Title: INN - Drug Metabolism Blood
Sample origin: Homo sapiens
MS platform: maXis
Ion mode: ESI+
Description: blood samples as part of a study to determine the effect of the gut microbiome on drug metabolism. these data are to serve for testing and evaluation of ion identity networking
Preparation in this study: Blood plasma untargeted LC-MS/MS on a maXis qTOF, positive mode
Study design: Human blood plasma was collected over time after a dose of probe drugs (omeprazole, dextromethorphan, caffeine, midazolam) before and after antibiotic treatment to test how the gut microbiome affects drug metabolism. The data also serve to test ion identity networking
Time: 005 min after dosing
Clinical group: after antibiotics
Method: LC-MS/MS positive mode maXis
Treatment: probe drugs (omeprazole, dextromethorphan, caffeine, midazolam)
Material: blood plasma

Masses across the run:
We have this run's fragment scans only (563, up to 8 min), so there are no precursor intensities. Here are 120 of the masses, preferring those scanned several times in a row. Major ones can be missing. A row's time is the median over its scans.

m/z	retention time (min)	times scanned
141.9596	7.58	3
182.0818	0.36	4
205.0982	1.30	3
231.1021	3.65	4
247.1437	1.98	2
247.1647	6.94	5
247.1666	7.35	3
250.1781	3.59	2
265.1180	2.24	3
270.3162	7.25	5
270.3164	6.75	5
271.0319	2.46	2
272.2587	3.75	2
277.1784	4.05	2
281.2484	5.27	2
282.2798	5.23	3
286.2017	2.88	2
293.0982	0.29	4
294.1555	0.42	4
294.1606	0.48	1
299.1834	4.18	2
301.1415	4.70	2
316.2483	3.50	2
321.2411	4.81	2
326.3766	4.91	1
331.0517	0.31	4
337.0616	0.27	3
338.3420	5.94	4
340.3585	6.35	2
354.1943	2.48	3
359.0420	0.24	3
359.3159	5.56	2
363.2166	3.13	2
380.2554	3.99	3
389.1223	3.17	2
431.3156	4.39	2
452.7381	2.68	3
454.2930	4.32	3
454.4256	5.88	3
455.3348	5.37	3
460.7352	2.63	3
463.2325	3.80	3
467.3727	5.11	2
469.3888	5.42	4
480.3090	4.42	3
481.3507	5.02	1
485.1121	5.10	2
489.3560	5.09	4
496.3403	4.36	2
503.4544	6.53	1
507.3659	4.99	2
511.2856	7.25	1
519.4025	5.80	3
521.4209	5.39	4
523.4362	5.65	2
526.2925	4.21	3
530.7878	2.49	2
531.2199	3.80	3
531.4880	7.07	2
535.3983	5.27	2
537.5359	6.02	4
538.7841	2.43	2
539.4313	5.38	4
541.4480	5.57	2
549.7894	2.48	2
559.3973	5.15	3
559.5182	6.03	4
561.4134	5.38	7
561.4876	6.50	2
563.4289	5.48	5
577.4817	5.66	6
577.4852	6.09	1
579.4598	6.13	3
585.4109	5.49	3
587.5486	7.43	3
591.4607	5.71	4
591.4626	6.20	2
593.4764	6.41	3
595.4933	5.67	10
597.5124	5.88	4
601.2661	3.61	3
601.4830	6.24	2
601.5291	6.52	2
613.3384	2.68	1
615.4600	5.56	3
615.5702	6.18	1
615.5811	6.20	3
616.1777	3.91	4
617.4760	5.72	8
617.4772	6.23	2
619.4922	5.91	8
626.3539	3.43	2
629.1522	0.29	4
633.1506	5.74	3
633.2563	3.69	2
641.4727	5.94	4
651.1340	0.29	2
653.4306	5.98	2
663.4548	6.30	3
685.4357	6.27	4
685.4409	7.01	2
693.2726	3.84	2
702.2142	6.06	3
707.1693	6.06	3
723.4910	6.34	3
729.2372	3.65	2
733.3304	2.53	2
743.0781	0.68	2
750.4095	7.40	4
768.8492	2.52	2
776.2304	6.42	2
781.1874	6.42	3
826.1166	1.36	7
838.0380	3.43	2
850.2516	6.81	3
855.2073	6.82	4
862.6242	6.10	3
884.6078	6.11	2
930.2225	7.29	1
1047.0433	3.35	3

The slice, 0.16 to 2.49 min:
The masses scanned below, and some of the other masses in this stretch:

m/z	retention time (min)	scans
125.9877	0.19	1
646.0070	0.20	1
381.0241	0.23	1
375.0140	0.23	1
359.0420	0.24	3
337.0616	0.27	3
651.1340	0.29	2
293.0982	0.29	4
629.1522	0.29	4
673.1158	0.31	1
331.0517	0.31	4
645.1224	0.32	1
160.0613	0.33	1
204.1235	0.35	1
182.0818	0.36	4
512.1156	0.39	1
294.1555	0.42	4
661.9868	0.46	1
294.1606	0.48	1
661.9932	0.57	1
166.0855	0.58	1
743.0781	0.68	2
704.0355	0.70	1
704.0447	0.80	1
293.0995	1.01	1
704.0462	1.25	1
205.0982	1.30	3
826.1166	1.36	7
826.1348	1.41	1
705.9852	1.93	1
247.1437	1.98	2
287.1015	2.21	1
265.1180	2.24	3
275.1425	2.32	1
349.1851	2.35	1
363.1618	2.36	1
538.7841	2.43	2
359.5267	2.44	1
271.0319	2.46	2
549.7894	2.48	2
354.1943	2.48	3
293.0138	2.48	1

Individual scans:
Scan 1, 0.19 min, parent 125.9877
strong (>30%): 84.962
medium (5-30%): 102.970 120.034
Reads as calcium adduct ion (CaC3H4NO2+). A better scan would help confirm this. Estimated probability 0.83.

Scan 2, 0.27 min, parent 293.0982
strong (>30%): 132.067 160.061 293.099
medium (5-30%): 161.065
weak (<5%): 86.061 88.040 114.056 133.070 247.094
EDTA, C10H16N2O8, [M+H]+, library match (level 2). SMILES O=C(O)CN(CCN(CC(=O)O)CC(=O)O)CC(=O)O Stereochemistry is not determined.
Peak formulas, by exact mass:
- 86.061 = C4H8NO+
- 88.040 = C3H6NO2+
- 114.056 = C5H8NO2+
- 132.067 = C5H10NO3+
- 160.061 = C6H10NO4+ (*CCN(CC(=O)O)CC(=O)O)
- 247.094 = C9H15N2O6+ (loss of CH2O2)
- 293.099 = C10H17N2O8+ precursor

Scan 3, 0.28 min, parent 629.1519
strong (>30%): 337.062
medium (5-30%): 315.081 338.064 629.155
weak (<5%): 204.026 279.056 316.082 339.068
Tentative formulas, best first: C30H29O15+, score 0.33. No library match.

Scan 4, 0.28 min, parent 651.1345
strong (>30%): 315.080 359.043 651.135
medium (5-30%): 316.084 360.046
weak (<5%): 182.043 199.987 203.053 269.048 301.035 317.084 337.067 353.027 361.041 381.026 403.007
Tentative formulas, best first: C25H32O18P+, score 0.21; C30H28NaO15+, score 0.11. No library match.

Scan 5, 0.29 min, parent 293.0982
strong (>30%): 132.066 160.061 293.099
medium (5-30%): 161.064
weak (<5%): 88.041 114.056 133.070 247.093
[M+H]+, C10H16N2O8, O=C(O)CN(CCN(CC(=O)O)CC(=O)O)CC(=O)O, EDTA [level 2].
Peak formulas, by exact mass:
- 88.041 = C3H6NO2+
- 114.056 = C5H8NO2+
- 132.066 = C5H10NO3+
- 160.061 = C6H10NO4+ (*CCN(CC(=O)O)CC(=O)O)
- 247.093 = C9H15N2O6+ (loss of CH2O2)
- 293.099 = C10H17N2O8+ precursor

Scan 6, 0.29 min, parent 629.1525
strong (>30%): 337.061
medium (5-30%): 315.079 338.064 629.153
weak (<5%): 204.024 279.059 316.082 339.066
Tentative formulas, best first: C30H29O15+, score 0.43. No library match.

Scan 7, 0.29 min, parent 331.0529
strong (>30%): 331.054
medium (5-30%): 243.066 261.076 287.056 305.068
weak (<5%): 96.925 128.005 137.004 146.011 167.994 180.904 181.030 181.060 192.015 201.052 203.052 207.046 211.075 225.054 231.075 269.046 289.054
Elutes with scan 2, and together they fit one molecule, C10H16N2O8, as [M+H]+ there and [M+K]+ here. The ion is then C10H16KN2O8+.

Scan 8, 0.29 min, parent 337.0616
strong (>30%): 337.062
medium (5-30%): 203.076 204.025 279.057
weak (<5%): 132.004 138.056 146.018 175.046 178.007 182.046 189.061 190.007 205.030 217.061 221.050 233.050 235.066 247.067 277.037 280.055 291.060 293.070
Comes out with scan 2, and the two masses fit one molecule, C10H16N2O8, as [M+H]+ there and [M+2Na-H]+ here. Going by this scan only: Tentative formulas, best first: C13H13N4O5S+, score 0.20. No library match.

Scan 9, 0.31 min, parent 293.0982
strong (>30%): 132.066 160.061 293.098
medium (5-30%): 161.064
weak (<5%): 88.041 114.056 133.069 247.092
EDTA, C10H16N2O8, [M+H]+, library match (level 2). SMILES O=C(O)CN(CCN(CC(=O)O)CC(=O)O)CC(=O)O No standard was run, so an isomer is possible.
Peak formulas, by exact mass:
- 88.041 = C3H6NO2+
- 114.056 = C5H8NO2+
- 132.066 = C5H10NO3+
- 160.061 = C6H10NO4+ (*CCN(CC(=O)O)CC(=O)O)
- 247.092 = C9H15N2O6+ (loss of CH2O2)
- 293.098 = C10H17N2O8+ precursor

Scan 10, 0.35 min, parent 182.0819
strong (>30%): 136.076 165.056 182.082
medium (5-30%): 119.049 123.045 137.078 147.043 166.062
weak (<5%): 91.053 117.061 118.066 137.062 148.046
Putatively Tyrosine (C9H11NO3, [M+H]+): NC(Cc1ccc(O)cc1)C(=O)O.
Peak formulas, by exact mass:
- 119.049 = C8H7O+ (loss of CH5NO2)
- 123.045 = C7H7O2+ (loss of C2H5NO)
- 136.076 = C8H10NO+ (loss of CH2O2)
- 147.043 = C9H7O2+ (loss of H2O + NH3)
- 165.056 = C9H9O3+ (loss of NH3)
- 182.082 = C9H12NO3+ precursor

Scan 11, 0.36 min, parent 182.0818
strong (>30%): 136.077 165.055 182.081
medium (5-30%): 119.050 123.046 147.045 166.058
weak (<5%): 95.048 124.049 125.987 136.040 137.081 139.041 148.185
[M+H]+, C9H11NO3, NC(Cc1ccc(O)cc1)C(=O)O, Tyrosine [level 2].
Peak formulas, by exact mass:
- 119.050 = C8H7O+ (loss of CH5NO2)
- 123.046 = C7H7O2+ (loss of C2H5NO)
- 136.077 = C8H10NO+ (loss of CH2O2)
- 147.045 = C9H7O2+ (loss of H2O + NH3)
- 165.055 = C9H9O3+ (loss of NH3)
- 182.081 = C9H12NO3+ precursor

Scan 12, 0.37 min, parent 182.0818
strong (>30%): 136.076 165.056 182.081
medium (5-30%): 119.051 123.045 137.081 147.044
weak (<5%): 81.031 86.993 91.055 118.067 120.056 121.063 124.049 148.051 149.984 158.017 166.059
[M+H]+ of Tyrosine (C9H11NO3); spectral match. c1(CC(N)C(=O)O)ccc(O)cc1.
Peak formulas, by exact mass:
- 119.051 = C8H7O+ (loss of CH5NO2)
- 123.045 = C7H7O2+ (loss of C2H5NO)
- 136.076 = C8H10NO+ (loss of CH2O2)
- 147.044 = C9H7O2+ (loss of H2O + NH3)
- 165.056 = C9H9O3+ (loss of NH3)
- 182.081 = C9H12NO3+ precursor

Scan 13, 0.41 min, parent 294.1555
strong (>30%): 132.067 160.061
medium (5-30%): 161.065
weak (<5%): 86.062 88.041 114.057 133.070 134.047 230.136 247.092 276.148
C12H24NO7+; most likely C12H23NO7 as [M+H]+. No structure assigned. Estimated probability 0.77.
Peak formulas, by exact mass:
- 132.067 = C5H10NO3+
- 160.061 = C6H10NO4+

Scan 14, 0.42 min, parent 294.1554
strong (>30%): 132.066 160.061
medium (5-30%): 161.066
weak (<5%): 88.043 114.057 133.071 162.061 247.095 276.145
C12H24NO7+; most likely C12H23NO7 as [M+H]+. No structure assigned. Estimated probability 0.77.
Peak formulas, by exact mass:
- 132.066 = C5H10NO3+
- 160.061 = C6H10NO4+

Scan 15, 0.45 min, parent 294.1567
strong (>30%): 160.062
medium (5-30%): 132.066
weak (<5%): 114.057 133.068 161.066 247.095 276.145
C12H24NO7+; most likely C12H23NO7 as [M+H]+. No structure assigned. Estimated probability 0.77.
Peak formulas, by exact mass:
- 114.057 = C5H8NO2+
- 132.066 = C5H10NO3+
- 160.062 = C6H10NO4+

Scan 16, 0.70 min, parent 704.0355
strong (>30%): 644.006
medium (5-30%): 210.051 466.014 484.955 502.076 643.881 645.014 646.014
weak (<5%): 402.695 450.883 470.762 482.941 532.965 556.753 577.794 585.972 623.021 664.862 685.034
Level 4: C19H22F3NO22P+.
Peak formulas, by exact mass:
- 645.014 = C17H20F2O22P+ (loss of C2H2FN)

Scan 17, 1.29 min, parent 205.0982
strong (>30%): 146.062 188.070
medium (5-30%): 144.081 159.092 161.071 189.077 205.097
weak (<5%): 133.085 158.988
Likely Tryptophan, NC(Cc1c[nH]c2ccccc12)C(=O)O (C11H12N2O2, [M+H]+). Estimated probability 0.83.
Peak formulas, by exact mass:
- 144.081 = C10H10N+ (loss of CH3NO2)
- 159.092 = C10H11N2+ tryptophan immonium
- 161.071 = C9H9N2O+ (loss of C2H4O)
- 188.070 = C11H10NO2+ (loss of NH3)
- 205.097 = C11H13N2O2+ precursor
Structure candidates for C11H12N2O2 [M+H]+, most likely first:
- Tryptophan, NC(Cc1c[nH]c2ccccc12)C(=O)O (0.83)
- none of these (0.17)

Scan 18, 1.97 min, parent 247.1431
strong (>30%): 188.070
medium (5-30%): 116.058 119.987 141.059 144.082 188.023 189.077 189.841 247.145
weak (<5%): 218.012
The ion is C14H19N2O2+. Estimated probability 0.94.
Peak formulas, by exact mass:
- 144.082 = C10H10N+
- 188.070 = C11H10NO2+ (loss of C3H9N)
- 247.145 = C14H19N2O2+ precursor

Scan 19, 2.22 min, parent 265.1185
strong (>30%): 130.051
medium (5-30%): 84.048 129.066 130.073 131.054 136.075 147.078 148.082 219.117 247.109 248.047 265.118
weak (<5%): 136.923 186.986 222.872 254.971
C13H16N2O4, seen as [M+H]+; assigned to Phenylacetylglutamine, NC(=O)CCC(NC(=O)Cc1ccccc1)C(=O)O. Estimated probability 0.92.
Peak formulas, by exact mass:
- 129.066 = C5H9N2O2+
- 130.051 = C5H8NO3+ (*C(CCC(N)=O)C(=O)O)
- 136.075 = C8H10NO+ (*NC(=O)Cc1ccccc1)
- 147.078 = C5H11N2O3+ (*NC(CCC(N)=O)C(=O)O)
- 247.109 = C13H15N2O3+ (loss of H2O)
- 265.118 = C13H17N2O4+ precursor
Structure candidates for C13H16N2O4 [M+H]+, most likely first:
- Phenylacetylglutamine, NC(=O)CCC(NC(=O)Cc1ccccc1)C(=O)O (0.92)
- none of these (0.08)

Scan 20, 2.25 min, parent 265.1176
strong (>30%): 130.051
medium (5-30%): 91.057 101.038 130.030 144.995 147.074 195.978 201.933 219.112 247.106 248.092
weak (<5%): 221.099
Likely Phenylacetylglutamine, NC(=O)CCC(NC(=O)Cc1ccccc1)C(=O)O (C13H16N2O4, [M+H]+). Estimated probability 0.88.
Peak formulas, by exact mass:
- 101.038 = C8H5+
- 130.051 = C5H8NO3+ (*C(CCC(N)=O)C(=O)O)
- 219.112 = C12H15N2O2+ (loss of CH2O2)
- 247.106 = C13H15N2O3+ (loss of H2O)
- 248.092 = C13H14NO4+ (loss of NH3)
Structure candidates for C13H16N2O4 [M+H]+, most likely first:
- Phenylacetylglutamine, NC(=O)CCC(NC(=O)Cc1ccccc1)C(=O)O (0.88)
- none of these (0.12)

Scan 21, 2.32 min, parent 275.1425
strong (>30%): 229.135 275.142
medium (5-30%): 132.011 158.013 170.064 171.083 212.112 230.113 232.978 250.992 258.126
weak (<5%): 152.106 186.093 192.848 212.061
Neutral losses: CH2O2 to 229.135. Tentative formulas, best first: C12H23N2O3S+, score 0.62. The first would be C12H22N2O3S as [M+H]+. Assuming C12H23N2O3S+: peaks explained: 229.135 C11H21N2OS+, 212.112 C11H18NOS+, 186.093 C9H16NOS+, 171.083 C9H15OS+, 170.064 C8H12NOS+, 152.106 C9H14NO+, 132.011 C4H6NO2S+. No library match.

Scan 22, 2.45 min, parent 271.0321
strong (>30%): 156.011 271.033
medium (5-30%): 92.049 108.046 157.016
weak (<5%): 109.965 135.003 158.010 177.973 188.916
Neutral formula C9H10N4O2S2 ([M+H]+); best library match sulfamethizole, SMILES N(c1nnc(C)s1)S(=O)(=O)c1ccc(N)cc1.
Peak formulas, by exact mass:
- 92.049 = C6H6N+ (*c1ccc(N)cc1)
- 156.011 = C6H6NO2S+ (*S(=O)(=O)c1ccc(N)cc1)
- 158.010 = C6H8NS2+
- 271.033 = C9H11N4O2S2+ precursor

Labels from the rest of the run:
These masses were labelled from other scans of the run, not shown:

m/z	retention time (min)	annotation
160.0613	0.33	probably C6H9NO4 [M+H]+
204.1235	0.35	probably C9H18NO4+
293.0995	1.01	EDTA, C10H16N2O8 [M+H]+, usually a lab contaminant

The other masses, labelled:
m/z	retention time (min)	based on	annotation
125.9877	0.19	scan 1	probably a calcium adduct ion
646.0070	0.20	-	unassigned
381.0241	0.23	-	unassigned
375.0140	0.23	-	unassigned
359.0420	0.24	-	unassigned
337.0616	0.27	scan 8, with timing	probably [M+2Na-H]+ of the molecule that gives 293.0982 (putatively EDTA), usually a lab contaminant
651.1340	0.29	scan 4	unassigned
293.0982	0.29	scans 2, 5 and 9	putatively EDTA, C10H16N2O8 [M+H]+, usually a lab contaminant
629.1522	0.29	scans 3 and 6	unassigned
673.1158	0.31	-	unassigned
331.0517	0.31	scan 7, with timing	probably [M+K]+ of the molecule that gives 293.0982 (putatively EDTA), usually a lab contaminant
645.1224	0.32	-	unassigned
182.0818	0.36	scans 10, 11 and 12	putatively Tyrosine, C9H11NO3 [M+H]+
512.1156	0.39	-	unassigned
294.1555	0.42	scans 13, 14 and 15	probably C12H23NO7 [M+H]+
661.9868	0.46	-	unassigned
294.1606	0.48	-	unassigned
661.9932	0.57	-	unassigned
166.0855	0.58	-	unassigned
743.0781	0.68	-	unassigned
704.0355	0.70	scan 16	C19H22F3NO22P+
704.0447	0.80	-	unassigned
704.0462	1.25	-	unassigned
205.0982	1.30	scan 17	likely Tryptophan, C11H12N2O2 [M+H]+
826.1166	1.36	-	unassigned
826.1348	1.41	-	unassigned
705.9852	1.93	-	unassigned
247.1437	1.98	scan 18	C14H19N2O2+
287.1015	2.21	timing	probably [M+Na]+ of the molecule that gives 265.1180 (Phenylacetylglutamine)
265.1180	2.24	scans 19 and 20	Phenylacetylglutamine, C13H16N2O4 [M+H]+
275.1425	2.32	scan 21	unassigned
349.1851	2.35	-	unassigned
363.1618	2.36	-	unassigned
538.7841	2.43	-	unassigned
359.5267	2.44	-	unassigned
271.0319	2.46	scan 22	putatively sulfamethizole, C9H10N4O2S2 [M+H]+, often an added standard
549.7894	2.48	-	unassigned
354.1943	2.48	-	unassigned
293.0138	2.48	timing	probably [M+Na]+ of the molecule that gives 271.0319 (putatively sulfamethizole), often an added standard

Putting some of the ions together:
- At 0.29 min, 3 masses probably come from one molecule, putatively EDTA (C10H16N2O8), usually a lab contaminant: 293.0982 [M+H]+, 331.0517 [M+K]+ and 337.0616 [M+2Na-H]+.
- At 2.24 min, 2 masses probably come from one molecule, Phenylacetylglutamine (C13H16N2O4): 265.1180 [M+H]+ and 287.1015 [M+Na]+.
- At 2.46 min, 2 masses probably come from one molecule, putatively sulfamethizole (C9H10N4O2S2), often an added standard: 271.0319 [M+H]+ and 293.0138 [M+Na]+.